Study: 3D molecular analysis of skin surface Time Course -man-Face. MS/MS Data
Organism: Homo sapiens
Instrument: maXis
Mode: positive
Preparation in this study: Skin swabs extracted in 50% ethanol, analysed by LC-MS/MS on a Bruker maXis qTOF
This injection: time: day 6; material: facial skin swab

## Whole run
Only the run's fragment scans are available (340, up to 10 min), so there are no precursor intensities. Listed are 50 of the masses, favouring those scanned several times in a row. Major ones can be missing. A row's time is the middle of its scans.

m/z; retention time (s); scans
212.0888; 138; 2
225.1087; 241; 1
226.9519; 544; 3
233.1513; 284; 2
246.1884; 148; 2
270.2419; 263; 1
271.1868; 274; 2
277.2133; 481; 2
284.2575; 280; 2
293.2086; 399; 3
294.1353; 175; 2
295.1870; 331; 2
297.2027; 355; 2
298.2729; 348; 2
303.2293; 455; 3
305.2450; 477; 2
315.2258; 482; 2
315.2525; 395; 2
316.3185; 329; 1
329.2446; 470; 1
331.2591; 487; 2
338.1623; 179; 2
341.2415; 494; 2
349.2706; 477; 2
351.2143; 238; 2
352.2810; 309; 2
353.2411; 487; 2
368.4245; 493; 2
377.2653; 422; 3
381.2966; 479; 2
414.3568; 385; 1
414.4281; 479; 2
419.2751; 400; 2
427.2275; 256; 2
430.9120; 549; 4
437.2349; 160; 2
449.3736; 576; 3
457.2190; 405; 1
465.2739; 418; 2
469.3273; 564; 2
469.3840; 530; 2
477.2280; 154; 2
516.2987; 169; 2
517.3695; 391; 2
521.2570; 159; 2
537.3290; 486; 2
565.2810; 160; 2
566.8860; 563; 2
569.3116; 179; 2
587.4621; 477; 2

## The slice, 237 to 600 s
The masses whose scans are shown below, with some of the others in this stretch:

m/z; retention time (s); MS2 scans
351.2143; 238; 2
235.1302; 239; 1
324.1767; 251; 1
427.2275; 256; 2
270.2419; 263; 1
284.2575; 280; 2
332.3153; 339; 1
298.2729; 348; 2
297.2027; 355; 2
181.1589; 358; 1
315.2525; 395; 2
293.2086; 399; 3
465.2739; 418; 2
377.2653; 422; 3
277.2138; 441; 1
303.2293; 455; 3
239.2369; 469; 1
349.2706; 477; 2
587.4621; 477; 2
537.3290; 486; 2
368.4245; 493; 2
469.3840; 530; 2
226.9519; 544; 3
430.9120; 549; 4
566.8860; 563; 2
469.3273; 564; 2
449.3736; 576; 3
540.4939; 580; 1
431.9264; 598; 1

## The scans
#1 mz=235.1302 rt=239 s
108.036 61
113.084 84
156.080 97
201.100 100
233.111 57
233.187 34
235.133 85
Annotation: Tentative composition C12H20NaO3+. This ion alone may not settle the call. Much of the strong signal is not assigned to this ion.

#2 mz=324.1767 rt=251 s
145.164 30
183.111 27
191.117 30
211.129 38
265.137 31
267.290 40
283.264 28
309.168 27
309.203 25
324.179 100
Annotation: Tentative composition C15H27NNaO5+. This ion alone may not settle the call.

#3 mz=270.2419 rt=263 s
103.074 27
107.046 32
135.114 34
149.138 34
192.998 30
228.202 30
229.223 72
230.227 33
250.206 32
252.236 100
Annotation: Tentative composition C16H32NO2+. This ion alone may not settle the call. Much of the strong signal is not assigned to this ion.

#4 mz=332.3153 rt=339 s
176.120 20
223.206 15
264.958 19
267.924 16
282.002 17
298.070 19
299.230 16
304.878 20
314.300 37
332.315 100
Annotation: Tentative composition C19H42NO3+. This ion alone may not settle the call.

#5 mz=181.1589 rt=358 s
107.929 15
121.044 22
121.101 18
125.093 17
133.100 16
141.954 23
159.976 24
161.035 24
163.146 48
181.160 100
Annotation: Tentative composition C12H21O+. This scan alone may not settle the call.

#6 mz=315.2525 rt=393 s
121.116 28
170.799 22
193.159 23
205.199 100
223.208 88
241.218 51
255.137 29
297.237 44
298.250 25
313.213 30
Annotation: Tentative composition C18H35O4+. Much of the strong signal is not assigned to this ion.

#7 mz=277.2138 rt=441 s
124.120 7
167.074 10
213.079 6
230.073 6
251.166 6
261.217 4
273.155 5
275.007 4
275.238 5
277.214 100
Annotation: Tentative composition C16H30NaO2+.

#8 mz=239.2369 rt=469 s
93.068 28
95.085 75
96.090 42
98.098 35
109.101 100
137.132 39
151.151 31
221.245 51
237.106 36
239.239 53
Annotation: The ion is C16H31O+. Much of the strong signal is not assigned to this ion.

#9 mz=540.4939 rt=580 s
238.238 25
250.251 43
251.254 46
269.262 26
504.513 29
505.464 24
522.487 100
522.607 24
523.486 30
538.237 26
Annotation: Tentative composition C33H66NO4+. This scan alone may not settle the call. Much of the strong signal is not assigned to this ion.

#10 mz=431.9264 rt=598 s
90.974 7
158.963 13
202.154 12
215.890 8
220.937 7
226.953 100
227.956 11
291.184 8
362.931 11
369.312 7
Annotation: Reads as inorganic or metal-containing ion. Estimated probability 0.65.

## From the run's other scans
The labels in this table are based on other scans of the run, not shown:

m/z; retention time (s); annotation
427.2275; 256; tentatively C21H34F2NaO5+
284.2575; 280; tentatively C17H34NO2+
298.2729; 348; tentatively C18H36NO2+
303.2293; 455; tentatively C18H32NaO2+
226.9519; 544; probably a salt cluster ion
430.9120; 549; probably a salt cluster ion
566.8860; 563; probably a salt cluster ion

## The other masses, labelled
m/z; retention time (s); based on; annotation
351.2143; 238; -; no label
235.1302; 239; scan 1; tentatively C12H20NaO3+ (the spectrum may be mixed)
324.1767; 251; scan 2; tentatively C15H27NNaO5+
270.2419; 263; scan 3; tentatively C16H32NO2+ (the spectrum may be mixed)
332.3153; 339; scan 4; tentatively C19H42NO3+
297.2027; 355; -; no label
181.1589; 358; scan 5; tentatively C12H21O+
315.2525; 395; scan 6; tentatively C18H35O4+ (the spectrum may be mixed)
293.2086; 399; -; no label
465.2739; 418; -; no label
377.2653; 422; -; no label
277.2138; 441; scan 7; tentatively C16H30NaO2+
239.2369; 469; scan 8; probably C16H31O+ (the spectrum may be mixed)
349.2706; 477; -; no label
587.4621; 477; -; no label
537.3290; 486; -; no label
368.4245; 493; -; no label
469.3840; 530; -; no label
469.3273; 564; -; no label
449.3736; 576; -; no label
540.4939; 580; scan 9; tentatively C33H66NO4+ (the spectrum may be mixed)
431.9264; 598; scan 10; probably an inorganic or metal-containing ion